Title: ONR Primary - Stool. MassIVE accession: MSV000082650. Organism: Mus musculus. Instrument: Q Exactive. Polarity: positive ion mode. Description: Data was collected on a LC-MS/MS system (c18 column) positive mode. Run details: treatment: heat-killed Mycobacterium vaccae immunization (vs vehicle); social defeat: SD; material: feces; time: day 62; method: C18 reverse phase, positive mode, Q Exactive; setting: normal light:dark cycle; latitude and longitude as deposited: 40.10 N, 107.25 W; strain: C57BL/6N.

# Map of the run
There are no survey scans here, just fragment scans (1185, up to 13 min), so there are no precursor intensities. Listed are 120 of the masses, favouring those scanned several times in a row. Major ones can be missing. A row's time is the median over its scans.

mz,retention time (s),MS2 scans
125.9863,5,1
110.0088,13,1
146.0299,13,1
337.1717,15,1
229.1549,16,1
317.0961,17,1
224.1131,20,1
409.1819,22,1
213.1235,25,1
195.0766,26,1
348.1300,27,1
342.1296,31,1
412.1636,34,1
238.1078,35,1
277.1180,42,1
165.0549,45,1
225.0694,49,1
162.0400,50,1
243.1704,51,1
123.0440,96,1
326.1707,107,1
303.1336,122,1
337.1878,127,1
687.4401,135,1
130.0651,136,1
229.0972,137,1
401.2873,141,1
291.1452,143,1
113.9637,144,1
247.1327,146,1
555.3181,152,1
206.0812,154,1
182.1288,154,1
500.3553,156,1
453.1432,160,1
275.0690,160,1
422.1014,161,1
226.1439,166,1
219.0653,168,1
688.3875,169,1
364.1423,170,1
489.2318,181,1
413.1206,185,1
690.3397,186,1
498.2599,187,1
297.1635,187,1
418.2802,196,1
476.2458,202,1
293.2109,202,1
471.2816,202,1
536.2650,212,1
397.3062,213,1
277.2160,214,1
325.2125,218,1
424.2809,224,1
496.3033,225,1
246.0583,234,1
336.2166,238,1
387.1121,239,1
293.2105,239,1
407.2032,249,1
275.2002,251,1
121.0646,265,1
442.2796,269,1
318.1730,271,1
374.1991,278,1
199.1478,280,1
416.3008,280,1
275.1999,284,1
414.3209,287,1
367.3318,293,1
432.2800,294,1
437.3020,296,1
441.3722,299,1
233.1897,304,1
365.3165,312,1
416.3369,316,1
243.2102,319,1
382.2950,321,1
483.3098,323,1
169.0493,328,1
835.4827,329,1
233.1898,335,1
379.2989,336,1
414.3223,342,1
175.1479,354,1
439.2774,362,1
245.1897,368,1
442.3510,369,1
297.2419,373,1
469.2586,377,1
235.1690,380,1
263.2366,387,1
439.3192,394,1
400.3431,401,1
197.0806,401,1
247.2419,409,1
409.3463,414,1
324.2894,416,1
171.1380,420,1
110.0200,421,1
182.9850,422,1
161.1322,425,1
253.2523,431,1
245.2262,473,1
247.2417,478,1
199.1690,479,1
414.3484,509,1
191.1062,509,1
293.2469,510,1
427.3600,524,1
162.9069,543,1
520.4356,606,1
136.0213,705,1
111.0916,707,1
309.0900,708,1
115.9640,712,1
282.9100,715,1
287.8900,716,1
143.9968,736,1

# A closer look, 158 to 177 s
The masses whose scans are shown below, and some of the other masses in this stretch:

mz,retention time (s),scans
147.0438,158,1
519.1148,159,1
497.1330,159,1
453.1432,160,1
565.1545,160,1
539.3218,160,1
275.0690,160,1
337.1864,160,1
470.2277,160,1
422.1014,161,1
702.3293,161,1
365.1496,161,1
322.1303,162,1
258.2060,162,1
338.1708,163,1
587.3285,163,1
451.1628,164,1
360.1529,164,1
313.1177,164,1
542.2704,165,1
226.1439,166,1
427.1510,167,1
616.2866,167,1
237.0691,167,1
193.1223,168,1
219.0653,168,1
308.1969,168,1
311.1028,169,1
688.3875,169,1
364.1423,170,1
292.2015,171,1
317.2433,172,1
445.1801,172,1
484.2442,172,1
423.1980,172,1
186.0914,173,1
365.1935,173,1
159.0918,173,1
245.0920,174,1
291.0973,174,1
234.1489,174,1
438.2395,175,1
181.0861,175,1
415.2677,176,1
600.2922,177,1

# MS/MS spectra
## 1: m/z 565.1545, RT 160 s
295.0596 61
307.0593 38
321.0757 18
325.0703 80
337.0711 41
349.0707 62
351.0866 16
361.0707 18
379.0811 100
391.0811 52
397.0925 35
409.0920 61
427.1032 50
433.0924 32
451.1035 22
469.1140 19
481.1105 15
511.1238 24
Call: [M+H]+ of Isoschaftoside (C26H28O14); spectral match. O=c1cc(-c2ccc(O)cc2)oc2c(C3OC(CO)C(O)C(O)C3O)c(O)c(C3OCC(O)C(O)C3O)c(O)c12 Ambiguous: Schaftoside (O=c1cc(-c2ccc(O)cc2)oc2c(C3OCC(O)C(O)C3O)c(O)c(C3OC(CO)C(O)C(O)C3O)c(O)c12) fits too. Compound class: Phenylpropanoids and polyketides > Flavonoids.
Peaks: 511.1238 C26H23O11+ (3 H2O lost); 469.1140 C24H21O10+; 451.1035 C24H19O9+; 433.0924 C24H17O8+; 427.1032 C22H19O9+ (C4H10O5 lost); 397.0925 C21H17O8+ (C5H12O6 lost); 351.0866 C20H15O6+; 337.0711 C19H13O6+; 325.0703 C18H13O6+; 321.0757 C19H13O5+; 307.0593 C18H11O5+; 295.0596 C17H11O5+

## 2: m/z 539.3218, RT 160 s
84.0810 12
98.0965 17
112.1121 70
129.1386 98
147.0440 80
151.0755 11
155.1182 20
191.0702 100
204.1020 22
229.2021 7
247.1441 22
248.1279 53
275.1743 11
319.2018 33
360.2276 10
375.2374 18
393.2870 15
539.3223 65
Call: Ion C30H43N4O5+, likely [M+H]+ of C30H42N4O5; structure open.
Candidates for C30H42N4O5 [M+H]+, with the chance of each: COc1ccc(C=CC(=O)N2CCCCNCCCNC(c3ccc(O)cc3)CC(=O)NCCC2)cc1OC (in silico) 0.13; something else 0.87
Peaks: 539.3223 C30H43N4O5+ precursor; 393.2870 C21H37N4O3+ (C9H6O2 lost); 360.2276 C20H30N3O3+ (C10H13NO2 lost); 319.2018 C18H27N2O3+; 248.1279 C14H18NO3+; 247.1441 C14H19N2O2+; 229.2021 C11H25N4O+; 204.1020 C12H14NO2+; 191.0702 C11H11O3+; 155.1182 C8H15N2O+; 151.0755 C9H11O2+; 147.0440 C9H7O2+; 129.1386 C7H17N2+; 112.1121 C7H14N+; 98.0965 C6H12N+; 84.0810 C5H10N+

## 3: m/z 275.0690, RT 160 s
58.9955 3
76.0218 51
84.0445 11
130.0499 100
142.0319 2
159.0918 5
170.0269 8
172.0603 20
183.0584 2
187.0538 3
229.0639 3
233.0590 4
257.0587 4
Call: Ion formula C10H15N2O5S+; adduct and structure open. Class: Carboxylic acids and derivatives.
Peaks: 233.0590 C8H13N2O4S+ (C2H2O lost); 172.0603 C7H10NO4+ (C3H5NOS lost); 170.0269 C7H8NO2S+ (C3H7NO3 lost); 130.0499 C5H8NO3+ (C5H7NO2S lost); 84.0445 C4H6NO+ (C6H9NO4S lost); 76.0218 C2H6NS+ (C8H9NO5 lost)

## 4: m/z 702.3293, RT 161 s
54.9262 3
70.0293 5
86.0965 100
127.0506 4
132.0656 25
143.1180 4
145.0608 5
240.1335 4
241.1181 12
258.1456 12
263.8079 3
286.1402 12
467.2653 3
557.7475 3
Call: Fragments with one fitting formula: 132.0656 C5H10NO3+, 86.0965 C5H12N+. Often a marker: 86.0965 (leucine or isoleucine immonium); isomers are possible. No confident formula. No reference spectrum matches.

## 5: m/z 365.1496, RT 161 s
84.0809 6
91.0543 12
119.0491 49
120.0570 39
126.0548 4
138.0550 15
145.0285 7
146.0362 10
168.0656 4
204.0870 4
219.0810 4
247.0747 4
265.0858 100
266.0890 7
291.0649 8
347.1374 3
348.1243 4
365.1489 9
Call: Best formula C21H20N2O4 as [M+H]+; not identified further.
Peaks: 365.1489 C21H21N2O4+ precursor; 348.1243 C21H18NO4+ (NH3 lost); 291.0649 C18H11O4+ (C3H10N2 lost); 265.0858 C17H13O3+ (C4H8N2O lost); 146.0362 C9H6O2+•; 145.0285 C9H5O2+; 138.0550 C7H8NO2+; 120.0570 C8H8O+•; 119.0491 C8H7O+; 91.0543 C7H7+; 84.0809 C5H10N+

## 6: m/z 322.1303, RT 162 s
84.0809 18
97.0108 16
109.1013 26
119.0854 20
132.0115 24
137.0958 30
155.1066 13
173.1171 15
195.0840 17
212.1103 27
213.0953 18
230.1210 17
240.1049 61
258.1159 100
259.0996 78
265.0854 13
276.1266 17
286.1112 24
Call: Ion C13H24NO6S+, likely [M+H]+ of C13H23NO6S; structure open. Class: Carboxylic acids and derivatives.
Peaks: 286.1112 C13H20NO4S+ (2 H2O lost); 276.1266 C12H22NO4S+ (CH2O2 lost); 259.0996 C12H19O4S+ (CH5NO2 lost); 258.1159 C12H20NO3S+ (CH2O2 + H2O lost); 240.1049 C12H18NO2S+; 230.1210 C11H20NO2S+ (C2H4O4 lost); 213.0953 C11H17O2S+ (C2H7NO4 lost); 212.1103 C11H18NOS+ (C2H6O5 lost); 195.0840 C11H15OS+; 173.1171 C9H17O3+ (C4H7NO3S lost); 155.1066 C9H15O2+ (C4H9NO4S lost); 137.0958 C9H13O+ (C4H11NO5S lost); 132.0115 C4H6NO2S+ (C9H18O4 lost); 119.0854 C9H11+; 109.1013 C8H13+; 97.0108 C5H5S+; 84.0809 C5H10N+

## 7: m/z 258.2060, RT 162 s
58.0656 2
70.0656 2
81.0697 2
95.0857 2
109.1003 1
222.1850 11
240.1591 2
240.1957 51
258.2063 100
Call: Ion C14H28NO3+, likely [M+H]+ of C14H27NO3; structure open.
Candidates for C14H27NO3 [M+H]+, with the chance of each: CC1NC(CCCCCCCC(=O)O)CCC1O 0.21; something else 0.79
Peaks: 258.2063 C14H28NO3+ precursor; 240.1957 C14H26NO2+ (H2O lost); 222.1850 C14H24NO+ (2 H2O lost); 81.0697 C6H9+ (C8H19NO3 lost); 70.0656 C4H8N+ (C10H20O3 lost)

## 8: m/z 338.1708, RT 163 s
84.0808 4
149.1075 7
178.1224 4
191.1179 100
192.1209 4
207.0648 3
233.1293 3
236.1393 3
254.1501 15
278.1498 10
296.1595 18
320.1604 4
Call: Ion formula C16H24N3O5+; adduct and structure open. Class: Carboxylic acids and derivatives.
Peaks: 320.1604 C16H22N3O4+ (H2O lost); 296.1595 C14H22N3O4+ (C2H2O lost); 278.1498 C14H20N3O3+ (C2H4O2 lost); 254.1501 C12H20N3O3+ (C4H4O2 lost); 191.1179 C11H15N2O+ (C5H9NO4 lost); 149.1075 C9H13N2+ (C7H11NO5 lost)

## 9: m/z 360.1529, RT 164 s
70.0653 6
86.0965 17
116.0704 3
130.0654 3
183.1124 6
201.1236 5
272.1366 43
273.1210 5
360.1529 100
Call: Ion formula C16H23N3NaO5+; adduct and structure open. This ion alone may not settle the call.
Peaks: 360.1529 C16H23N3NaO5+ precursor; 273.1210 C13H18N2NaO3+ (C3H5NO2 lost); 272.1366 C13H19N3NaO2+ (C3H4O3 lost); 201.1236 C9H17N2O3+ (C7H6NNaO2 lost); 183.1124 C9H15N2O2+ (C7H8NNaO3 lost); 130.0654 C9H8N+; 116.0704 C5H10NO2+; 86.0965 C5H12N+; 70.0653 C4H8N+

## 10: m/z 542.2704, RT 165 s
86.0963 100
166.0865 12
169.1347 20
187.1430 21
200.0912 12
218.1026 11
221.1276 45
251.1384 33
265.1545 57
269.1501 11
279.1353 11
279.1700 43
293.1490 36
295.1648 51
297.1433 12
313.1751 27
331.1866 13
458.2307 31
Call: Ion C25H40N3O10+, likely [M+H]+ of C25H39N3O10; structure open. Class: Carboxylic acids and derivatives.
Candidates for C25H39N3O10 [M+H]+, with the chance of each: CC(C)CC(NC(=O)C(NCC(=O)C(O)C(O)C(O)CO)C(C)O)C(=O)NC(Cc1ccccc1)C(=O)O (in silico) 0.16; CCC(C)C(NC(=O)C(NCC(=O)C(O)C(O)C(O)CO)C(C)O)C(=O)NC(Cc1ccccc1)C(=O)O (in silico) 0.03; something else 0.81
Peaks: 458.2307 C24H32N3O6+; 331.1866 C15H27N2O6+; 313.1751 C15H25N2O5+; 295.1648 C15H23N2O4+; 293.1490 C15H21N2O4+; 279.1700 C15H23N2O3+; 269.1501 C13H21N2O4+; 265.1545 C14H21N2O3+; 251.1384 C13H19N2O3+; 221.1276 C12H17N2O2+; 218.1026 C9H16NO5+; 200.0912 C9H14NO4+; 166.0865 C9H12NO2+; 86.0963 C5H12N+

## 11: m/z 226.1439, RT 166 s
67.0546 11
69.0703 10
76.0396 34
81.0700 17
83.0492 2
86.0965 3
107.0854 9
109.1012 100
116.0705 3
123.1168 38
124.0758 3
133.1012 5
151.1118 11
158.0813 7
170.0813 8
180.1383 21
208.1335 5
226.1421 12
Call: Ion formula C12H20NO3+; adduct and structure open. Class: Carboxylic acids and derivatives.
Peaks: 226.1421 C12H20NO3+ precursor; 208.1335 C12H18NO2+ (H2O lost); 180.1383 C11H18NO+ (CH2O2 lost); 170.0813 C8H12NO3+ (C4H8 lost); 158.0813 C7H12NO3+ (C5H8 lost); 151.1118 C10H15O+ (C2H5NO2 lost); 133.1012 C10H13+ (C2H7NO3 lost); 123.1168 C9H15+ (C3H5NO3 lost); 109.1012 C8H13+ (C4H7NO3 lost); 107.0854 C8H11+ (C4H9NO3 lost); 81.0700 C6H9+ (C6H11NO3 lost); 76.0396 C2H6NO2+ (C10H14O lost); 69.0703 C5H9+ (C7H11NO3 lost); 67.0546 C5H7+ (C7H13NO3 lost)

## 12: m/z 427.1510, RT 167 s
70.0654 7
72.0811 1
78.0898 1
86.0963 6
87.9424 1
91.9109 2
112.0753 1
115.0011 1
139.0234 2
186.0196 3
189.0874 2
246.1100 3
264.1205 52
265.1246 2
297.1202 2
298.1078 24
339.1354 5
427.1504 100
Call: Ion C17H28N2NaO7S+, likely [M+Na]+ of C17H28N2O7S; structure open. Class: Carboxylic acids and derivatives.
Candidates for C17H28N2O7S [M+Na]+, with the chance of each: CCCC1C(=O)NC(C(=O)SCC(NC(C)=O)C(=O)O)(C(O)C(C)C)C1O 0.27; CCOC1C(C)C(=O)NC1(C(=O)SCC(NC(C)=O)C(=O)O)C(O)C(C)C 0.05; something else 0.68
Peaks: 427.1504 C17H28N2NaO7S+ precursor; 339.1354 C14H24N2NaO4S+ (C3H4O3 lost); 298.1078 C12H21NNaO4S+ (C5H7NO3 lost); 264.1205 C12H19NNaO4+ (C5H9NO3S lost); 246.1100 C12H17NNaO3+ (C5H11NO4S lost); 86.0963 C5H12N+; 70.0654 C4H8N+

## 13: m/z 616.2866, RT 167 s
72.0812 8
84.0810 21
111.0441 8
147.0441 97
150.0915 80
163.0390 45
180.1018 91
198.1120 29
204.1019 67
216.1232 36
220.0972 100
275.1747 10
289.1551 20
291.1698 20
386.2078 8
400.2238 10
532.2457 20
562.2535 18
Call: Ion C31H42N3O10+, likely [M+H]+ of C31H41N3O10; structure open.
Candidates for C31H41N3O10 [M+H]+, with the chance of each: O=C(C=Cc1ccc(O)cc1)NCCCN(CCCCNCC(=O)C(O)C(O)C(O)CO)C(=O)C=Cc1ccc(O)c(O)c1 (in silico) 0.12; something else 0.88
Peaks: 562.2535 C31H36N3O7+ (3 H2O lost); 532.2457 C30H34N3O6+; 400.2238 C22H30N3O4+; 386.2078 C21H28N3O4+; 291.1698 C16H23N2O3+; 289.1551 C16H21N2O3+; 275.1747 C16H23N2O2+; 220.0972 C12H14NO3+; 216.1232 C10H18NO4+; 204.1019 C12H14NO2+; 198.1120 C10H16NO3+; 180.1018 C10H14NO2+; 163.0390 C9H7O3+; 150.0915 C9H12NO+; 147.0441 C9H7O2+; 111.0441 C6H7O2+; 84.0810 C5H10N+; 72.0812 C4H10N+

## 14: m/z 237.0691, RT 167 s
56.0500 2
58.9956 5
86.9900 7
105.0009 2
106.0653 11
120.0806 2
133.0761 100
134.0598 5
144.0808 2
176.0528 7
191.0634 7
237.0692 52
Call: Ion C11H13N2O2S+, likely [M+H]+ of C11H12N2O2S; structure open. Class: Carboxylic acids and derivatives.
Candidates for C11H12N2O2S [M+H]+, with the chance of each: CNc1ccccc1C1=NC(C(=O)O)CS1 (in silico) 0.14; something else 0.86
Peaks: 237.0692 C11H13N2O2S+ precursor; 191.0634 C10H11N2S+ (CH2O2 lost); 176.0528 C10H10NS+ (CH3NO2 lost); 134.0598 C8H8NO+ (C3H5NOS lost); 133.0761 C8H9N2+ (C3H4O2S lost); 106.0653 C7H8N+ (C4H5NO2S lost); 86.9900 C3H3OS+ (C8H10N2O lost); 58.9956 C2H3S+ (C9H10N2O2 lost)

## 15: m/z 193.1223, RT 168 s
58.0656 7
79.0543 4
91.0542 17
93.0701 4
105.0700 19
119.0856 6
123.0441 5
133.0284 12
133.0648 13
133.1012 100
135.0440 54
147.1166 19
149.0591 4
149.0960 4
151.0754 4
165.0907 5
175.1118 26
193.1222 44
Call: Ion formula C12H17O2+; adduct and structure open.
Peaks: 193.1222 C12H17O2+ precursor; 175.1118 C12H15O+ (H2O lost); 165.0907 C10H13O2+ (C2H4 lost); 151.0754 C9H11O2+ (C3H6 lost); 149.0960 C10H13O+ (C2H4O lost); 149.0591 C9H9O2+ (C3H8 lost); 147.1166 C11H15+ (CH2O2 lost); 135.0440 C8H7O2+ (C4H10 lost); 133.1012 C10H13+ (C2H4O2 lost); 133.0648 C9H9O+ (C3H8O lost); 123.0441 C7H7O2+ (C5H10 lost); 119.0856 C9H11+ (C3H6O2 lost); 105.0700 C8H9+ (C4H8O2 lost); 93.0701 C7H9+ (C5H8O2 lost); 91.0542 C7H7+ (C5H10O2 lost); 79.0543 C6H7+ (C6H10O2 lost)

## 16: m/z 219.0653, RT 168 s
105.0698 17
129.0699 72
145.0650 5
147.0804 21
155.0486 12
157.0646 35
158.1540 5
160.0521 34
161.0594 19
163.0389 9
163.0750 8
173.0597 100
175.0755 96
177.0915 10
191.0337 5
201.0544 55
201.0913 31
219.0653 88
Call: Ion C12H11O4+, likely [M+H]+ of C12H10O4; structure open.
Peaks: 219.0653 C12H11O4+ precursor; 201.0544 C12H9O3+ (H2O lost); 191.0337 C10H7O4+ (C2H4 lost); 175.0755 C11H11O2+ (CO2 lost); 173.0597 C11H9O2+ (CH2O2 lost); 163.0750 C10H11O2+ (C2O2 lost); 163.0389 C9H7O3+ (C3H4O lost); 161.0594 C10H9O2+ (C2H2O2 lost); 160.0521 C10H8O2+•; 157.0646 C11H9O+ (CH2O3 lost); 155.0486 C11H7O+ (CH2O2 + H2O lost); 147.0804 C10H11O+ (C2O3 lost); 145.0650 C10H9O+ (C2H2O3 lost); 129.0699 C10H9+ (C2H2O4 lost); 105.0698 C8H9+ (C4H2O4 lost)

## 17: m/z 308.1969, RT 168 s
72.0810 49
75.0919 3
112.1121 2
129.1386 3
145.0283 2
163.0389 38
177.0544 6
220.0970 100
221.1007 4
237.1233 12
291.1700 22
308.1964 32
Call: Ion formula C16H26N3O3+; adduct and structure open.
Peaks: 308.1964 C16H26N3O3+ precursor; 291.1700 C16H23N2O3+ (NH3 lost); 237.1233 C12H17N2O3+ (C4H9N lost); 220.0970 C12H14NO3+ (C4H12N2 lost); 177.0544 C10H9O3+ (C6H17N3 lost); 163.0389 C9H7O3+ (C7H19N3 lost); 72.0810 C4H10N+

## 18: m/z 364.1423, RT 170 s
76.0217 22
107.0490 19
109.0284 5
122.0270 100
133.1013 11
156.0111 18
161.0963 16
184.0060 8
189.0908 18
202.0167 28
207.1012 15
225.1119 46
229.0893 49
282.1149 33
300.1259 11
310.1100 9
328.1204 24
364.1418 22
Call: Ion C15H26NO7S+, likely [M+H]+ of C15H25NO7S; structure open. Class: Carboxylic acids and derivatives.
Peaks: 364.1418 C15H26NO7S+ precursor; 328.1204 C15H22NO5S+ (2 H2O lost); 310.1100 C15H20NO4S+ (3 H2O lost); 300.1259 C14H22NO4S+ (CH2O2 + H2O lost); 282.1149 C14H20NO3S+; 229.0893 C11H17O3S+ (C4H9NO4 lost); 225.1119 C12H17O4+ (C3H9NO3S lost); 207.1012 C12H15O3+; 202.0167 C7H8NO4S+ (C8H18O3 lost); 189.0908 C12H13O2+; 184.0060 C7H6NO3S+; 161.0963 C11H13O+; 156.0111 C6H6NO2S+; 133.1013 C10H13+; 122.0270 C3H8NO2S+; 109.0284 C6H5O2+; 107.0490 C7H7O+; 76.0217 C2H6NS+

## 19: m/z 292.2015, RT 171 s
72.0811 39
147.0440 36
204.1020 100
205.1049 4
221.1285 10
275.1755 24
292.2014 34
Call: Level 3: related to the [M+H]+ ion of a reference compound, NCCCCNCCCNC(=O)C=Cc1ccccc1, with +O (+15.9949 Da). Formula C16H25N3O2, [M+H]+. Reads as an extra oxygen (hydroxylated or oxidized form).
Peaks: 292.2014 C16H26N3O2+ precursor; 275.1755 C16H23N2O2+ (NH3 lost); 221.1285 C12H17N2O2+ (C4H9N lost); 204.1020 C12H14NO2+ (C4H12N2 lost); 147.0440 C9H7O2+ (C7H19N3 lost); 72.0811 C4H10N+

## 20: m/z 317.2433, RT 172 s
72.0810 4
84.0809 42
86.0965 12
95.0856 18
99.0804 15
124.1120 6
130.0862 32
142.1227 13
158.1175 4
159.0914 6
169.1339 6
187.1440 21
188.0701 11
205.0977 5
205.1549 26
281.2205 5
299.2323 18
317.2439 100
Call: Ion C16H33N2O4+, likely [M+H]+ of C16H32N2O4; structure open. Class: Carboxylic acids and derivatives.
Candidates for C16H32N2O4 [M+H]+, with the chance of each: NCCCCC(NC(=O)CCCCCCCCCO)C(=O)O (in silico) 0.04; CCCCC(O)CCCCC(=O)NC(CCCCN)C(=O)O (in silico) 0.03; 3-hydroxydecanoyl lysine, CCCCCCCC(O)CC(=O)NC(CCCCN)C(=O)O (in silico) 0.03; something else 0.90
Peaks: 317.2439 C16H33N2O4+ precursor; 299.2323 C16H31N2O3+ (H2O lost); 205.1549 C9H21N2O3+ (C7H12O lost); 187.1440 C9H19N2O2+ (C7H14O2 lost); 169.1339 C9H17N2O+ (C7H16O3 lost); 159.0914 C10H11N2+; 158.1175 C8H16NO2+ (C8H17NO2 lost); 142.1227 C8H16NO+ (C8H17NO3 lost); 130.0862 C6H12NO2+ (C10H21NO2 lost); 124.1120 C8H14N+ (C8H19NO4 lost); 99.0804 C6H11O+; 95.0856 C7H11+; 86.0965 C5H12N+; 84.0809 C5H10N+; 72.0810 C4H10N+

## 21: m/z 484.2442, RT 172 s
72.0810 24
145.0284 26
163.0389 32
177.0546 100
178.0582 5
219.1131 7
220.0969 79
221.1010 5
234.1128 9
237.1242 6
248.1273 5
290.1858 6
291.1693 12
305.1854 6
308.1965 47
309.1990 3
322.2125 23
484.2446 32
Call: Formula C26H33N3O6, ion [M+H]+. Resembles Caffeoyl,feruloyl-spermidine (COc1cc(C=CC(=O)NCCCCNCCCNC(=O)C=Cc2ccc(O)c(O)c2)ccc1O) but not peak for peak; possibly an isomer. Compound class: Phenylpropanoids and polyketides > Cinnamic acids and derivatives.
Peaks: 484.2446 C26H34N3O6+ precursor; 322.2125 C17H28N3O3+ (C9H6O3 lost); 308.1965 C16H26N3O3+ (C10H8O3 lost); 291.1693 C16H23N2O3+ (C10H11NO3 lost); 248.1273 C14H18NO3+; 220.0969 C12H14NO3+; 177.0546 C10H9O3+; 163.0389 C9H7O3+

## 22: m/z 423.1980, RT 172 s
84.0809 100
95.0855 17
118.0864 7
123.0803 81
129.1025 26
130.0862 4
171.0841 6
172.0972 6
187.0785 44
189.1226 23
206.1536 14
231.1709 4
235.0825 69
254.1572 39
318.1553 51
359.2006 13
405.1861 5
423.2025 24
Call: Ion C18H35N2O5S2+, likely [M+H]+ of C18H34N2O5S2; structure open. Class: Carboxylic acids and derivatives.
Peaks: 423.2025 C18H35N2O5S2+ precursor; 405.1861 C18H33N2O4S2+ (H2O lost); 359.2006 C17H31N2O4S+ (CH4OS lost); 318.1553 C15H28NO2S2+ (C3H7NO3 lost); 254.1572 C14H24NOS+ (C4H11NO4S lost); 235.0825 C10H19O2S2+ (C8H16N2O3 lost); 231.1709 C11H23N2O3+ (C7H12O2S2 lost); 206.1536 C13H20NO+; 189.1226 C8H17N2O3+; 187.0785 C9H15O2S+; 172.0972 C8H14NO3+; 171.0841 C9H15OS+; 129.1025 C6H13N2O+; 123.0803 C8H11O+; 118.0864 C5H12NO2+; 95.0855 C7H11+; 84.0809 C5H10N+

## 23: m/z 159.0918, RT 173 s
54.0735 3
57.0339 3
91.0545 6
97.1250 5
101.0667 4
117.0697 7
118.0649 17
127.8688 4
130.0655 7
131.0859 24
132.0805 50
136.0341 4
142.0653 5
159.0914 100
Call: Ion formula C10H11N2+; adduct and structure open.
Peaks: 159.0914 C10H11N2+ precursor; 142.0653 C10H8N+ (NH3 lost); 132.0805 C9H10N+ (HCN lost); 130.0655 C9H8N+ (CH3N lost); 118.0649 C8H8N+ (C2H3N lost); 117.0697 C9H9+ (CH2N2 lost); 91.0545 C7H7+ (C3H4N2 lost)

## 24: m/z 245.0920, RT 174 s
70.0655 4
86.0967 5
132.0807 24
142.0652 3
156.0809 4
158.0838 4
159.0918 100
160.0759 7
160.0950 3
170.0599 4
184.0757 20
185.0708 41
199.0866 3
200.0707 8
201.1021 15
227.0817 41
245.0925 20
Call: Ion formula C13H13N2O3+; adduct and structure open.
Peaks: 245.0925 C13H13N2O3+ precursor; 227.0817 C13H11N2O2+ (H2O lost); 201.1021 C12H13N2O+ (CO2 lost); 200.0707 C12H10NO2+ (CH3NO lost); 185.0708 C11H9N2O+ (C2H4O2 lost); 184.0757 C12H10NO+ (CH3NO2 lost); 160.0759 C10H10NO+ (C3H3NO2 lost); 159.0918 C10H11N2+ (C3H2O3 lost); 132.0807 C9H10N+ (C4H3NO3 lost)

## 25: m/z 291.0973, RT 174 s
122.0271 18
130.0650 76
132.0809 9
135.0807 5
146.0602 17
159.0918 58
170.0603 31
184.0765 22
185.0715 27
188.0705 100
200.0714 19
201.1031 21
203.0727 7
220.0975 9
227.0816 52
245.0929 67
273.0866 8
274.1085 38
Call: Tentatively Malonyltryptophan, O=C(O)CC(=O)NC(Cc1c[nH]c2ccccc12)C(=O)O (C14H14N2O5, [M+H]+). Class: Carboxylic acids and derivatives.
Candidates for C14H14N2O5 [M+H]+, with the chance of each: Malonyltryptophan, O=C(O)CC(=O)NC(Cc1c[nH]c2ccccc12)C(=O)O 0.66; something else 0.34
Peaks: 273.0866 C14H13N2O4+ (H2O lost); 245.0929 C13H13N2O3+ (CH2O2 lost); 227.0816 C13H11N2O2+ (CH2O2 + H2O lost); 220.0975 C12H14NO3+ (C2HNO2 lost); 201.1031 C12H13N2O+ (C2H2O4 lost); 200.0714 C12H10NO2+ (C2H5NO3 lost); 188.0705 C11H10NO2+ (C3H5NO3 lost); 185.0715 C11H9N2O+ (C3H6O4 lost); 184.0765 C12H10NO+ (C2H5NO4 lost); 170.0603 C11H8NO+ (C3H7NO4 lost); 159.0918 C10H11N2+ (C4H4O5 lost); 146.0602 C9H8NO+ (C5H7NO4 lost); 135.0807 C9H11O+ (C5H4N2O4 lost); 132.0809 C9H10N+ (C5H5NO5 lost); 130.0650 C9H8N+ (C5H7NO5 lost)

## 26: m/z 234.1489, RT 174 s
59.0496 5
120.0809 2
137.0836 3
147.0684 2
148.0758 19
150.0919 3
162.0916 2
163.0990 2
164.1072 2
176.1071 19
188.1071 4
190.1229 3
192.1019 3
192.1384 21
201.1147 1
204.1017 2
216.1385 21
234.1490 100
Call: Ion formula C14H20NO2+; adduct and structure open.
Peaks: 234.1490 C14H20NO2+ precursor; 216.1385 C14H18NO+ (H2O lost); 204.1017 C12H14NO2+ (C2H6 lost); 192.1384 C12H18NO+ (C2H2O lost); 192.1019 C11H14NO2+ (C3H6 lost); 190.1229 C12H16NO+ (C2H4O lost); 188.1071 C12H14NO+ (C2H6O lost); 176.1071 C11H14NO+ (C3H6O lost); 164.1072 C10H14NO+ (C4H6O lost); 162.0916 C10H12NO+ (C4H8O lost); 150.0919 C9H12NO+ (C5H8O lost); 148.0758 C9H10NO+ (C5H10O lost); 147.0684 C9H9NO+•; 137.0836 C8H11NO+•; 120.0809 C8H10N+ (C6H10O2 lost); 59.0496 C3H7O+ (C11H13NO lost)

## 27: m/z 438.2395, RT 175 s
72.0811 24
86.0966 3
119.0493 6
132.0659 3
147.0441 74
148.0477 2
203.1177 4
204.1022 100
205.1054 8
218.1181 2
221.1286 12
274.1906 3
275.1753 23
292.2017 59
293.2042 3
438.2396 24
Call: Tentative: Dicoumaroyl Spermidine (C25H31N3O4, [M+H]+), C(CCCNCCCNC(=O)C=Cc1ccc(O)cc1)NC(=O)C=Cc1ccc(O)cc1, or a close isomer. Class: Benzene and substituted derivatives.
Peaks: 438.2396 C25H32N3O4+ precursor; 292.2017 C16H26N3O2+ (C9H6O2 lost); 275.1753 C16H23N2O2+ (C9H9NO2 lost); 274.1906 C16H24N3O+ (C9H8O3 lost); 221.1286 C12H17N2O2+; 204.1022 C12H14NO2+; 203.1177 C12H15N2O+; 147.0441 C9H7O2+; 119.0493 C8H7O+; 72.0811 C4H10N+

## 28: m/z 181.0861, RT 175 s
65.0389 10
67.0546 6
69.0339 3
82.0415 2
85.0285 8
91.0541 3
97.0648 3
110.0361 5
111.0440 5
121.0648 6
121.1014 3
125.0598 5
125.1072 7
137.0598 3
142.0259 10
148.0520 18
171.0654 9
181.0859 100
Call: Ion formula C10H13O3+; adduct and structure open.
Peaks: 181.0859 C10H13O3+ precursor; 148.0520 C9H8O2+•; 137.0598 C8H9O2+ (C2H4O lost); 125.0598 C7H9O2+ (C3H4O lost); 121.0648 C8H9O+ (C2H4O2 lost); 111.0440 C6H7O2+ (C4H6O lost); 110.0361 C6H6O2+•; 97.0648 C6H9O+ (C4H4O2 lost); 91.0541 C7H7+ (C3H6O3 lost); 85.0285 C4H5O2+ (C6H8O lost); 69.0339 C4H5O+ (C6H8O2 lost); 67.0546 C5H7+ (C5H6O3 lost); 65.0389 C5H5+ (C5H8O3 lost)

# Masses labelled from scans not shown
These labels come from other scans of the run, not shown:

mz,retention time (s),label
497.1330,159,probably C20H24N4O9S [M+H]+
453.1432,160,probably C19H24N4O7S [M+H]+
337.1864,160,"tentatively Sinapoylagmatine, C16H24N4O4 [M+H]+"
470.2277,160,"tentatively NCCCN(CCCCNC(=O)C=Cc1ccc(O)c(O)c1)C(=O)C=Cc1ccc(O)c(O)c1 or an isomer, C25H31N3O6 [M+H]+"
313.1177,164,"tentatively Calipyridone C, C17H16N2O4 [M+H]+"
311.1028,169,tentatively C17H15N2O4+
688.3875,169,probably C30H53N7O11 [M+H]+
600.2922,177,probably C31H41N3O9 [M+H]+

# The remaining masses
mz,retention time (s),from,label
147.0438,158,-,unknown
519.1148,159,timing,probably [M+Na]+ of the molecule that gives 497.1330 (C20H24N4O9S)
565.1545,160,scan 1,"putatively Isoschaftoside or an isomer, C26H28O14 [M+H]+"
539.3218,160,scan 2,probably C30H42N4O5 [M+H]+
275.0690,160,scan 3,C10H15N2O5S+
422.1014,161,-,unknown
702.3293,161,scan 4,unknown
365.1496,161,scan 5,probably C21H20N2O4 [M+H]+
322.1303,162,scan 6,probably C13H23NO6S [M+H]+
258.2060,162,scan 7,probably C14H27NO3 [M+H]+
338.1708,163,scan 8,C16H24N3O5+
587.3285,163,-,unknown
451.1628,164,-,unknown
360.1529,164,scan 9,probably C16H23N3NaO5+
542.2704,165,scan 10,probably C25H39N3O10 [M+H]+
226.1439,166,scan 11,C12H20NO3+
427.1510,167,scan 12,probably C17H28N2O7S [M+Na]+
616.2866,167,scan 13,probably C31H41N3O10 [M+H]+
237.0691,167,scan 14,probably C11H12N2O2S [M+H]+
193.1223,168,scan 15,C12H17O2+
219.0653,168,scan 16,probably C12H10O4 [M+H]+
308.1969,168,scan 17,C16H26N3O3+
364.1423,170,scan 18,probably C15H25NO7S [M+H]+
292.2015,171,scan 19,probably C16H25N3O2 [M+H]+
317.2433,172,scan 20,probably C16H32N2O4 [M+H]+
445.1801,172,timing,probably [M+Na]+ of the molecule that gives 423.1980 (C18H34N2O5S2)
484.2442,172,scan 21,"tentatively Caffeoyl,feruloyl-spermidine or an isomer, C26H33N3O6 [M+H]+"
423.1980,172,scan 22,probably C18H34N2O5S2 [M+H]+
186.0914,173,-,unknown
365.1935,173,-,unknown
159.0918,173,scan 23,C10H11N2+
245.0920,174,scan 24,C13H13N2O3+
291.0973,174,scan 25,"tentatively Malonyltryptophan, C14H14N2O5 [M+H]+"
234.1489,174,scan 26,C14H20NO2+
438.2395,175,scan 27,"tentatively Dicoumaroyl Spermidine or an isomer, C25H31N3O4 [M+H]+"
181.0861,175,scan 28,C10H13O3+
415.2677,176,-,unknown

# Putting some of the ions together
- At 159 s, 2 masses probably come from one molecule, C20H24N4O9S: 497.1330 [M+H]+ and 519.1148 [M+Na]+.
- At 172 s, 2 masses probably come from one molecule, C18H34N2O5S2: 423.1980 [M+H]+ and 445.1801 [M+Na]+.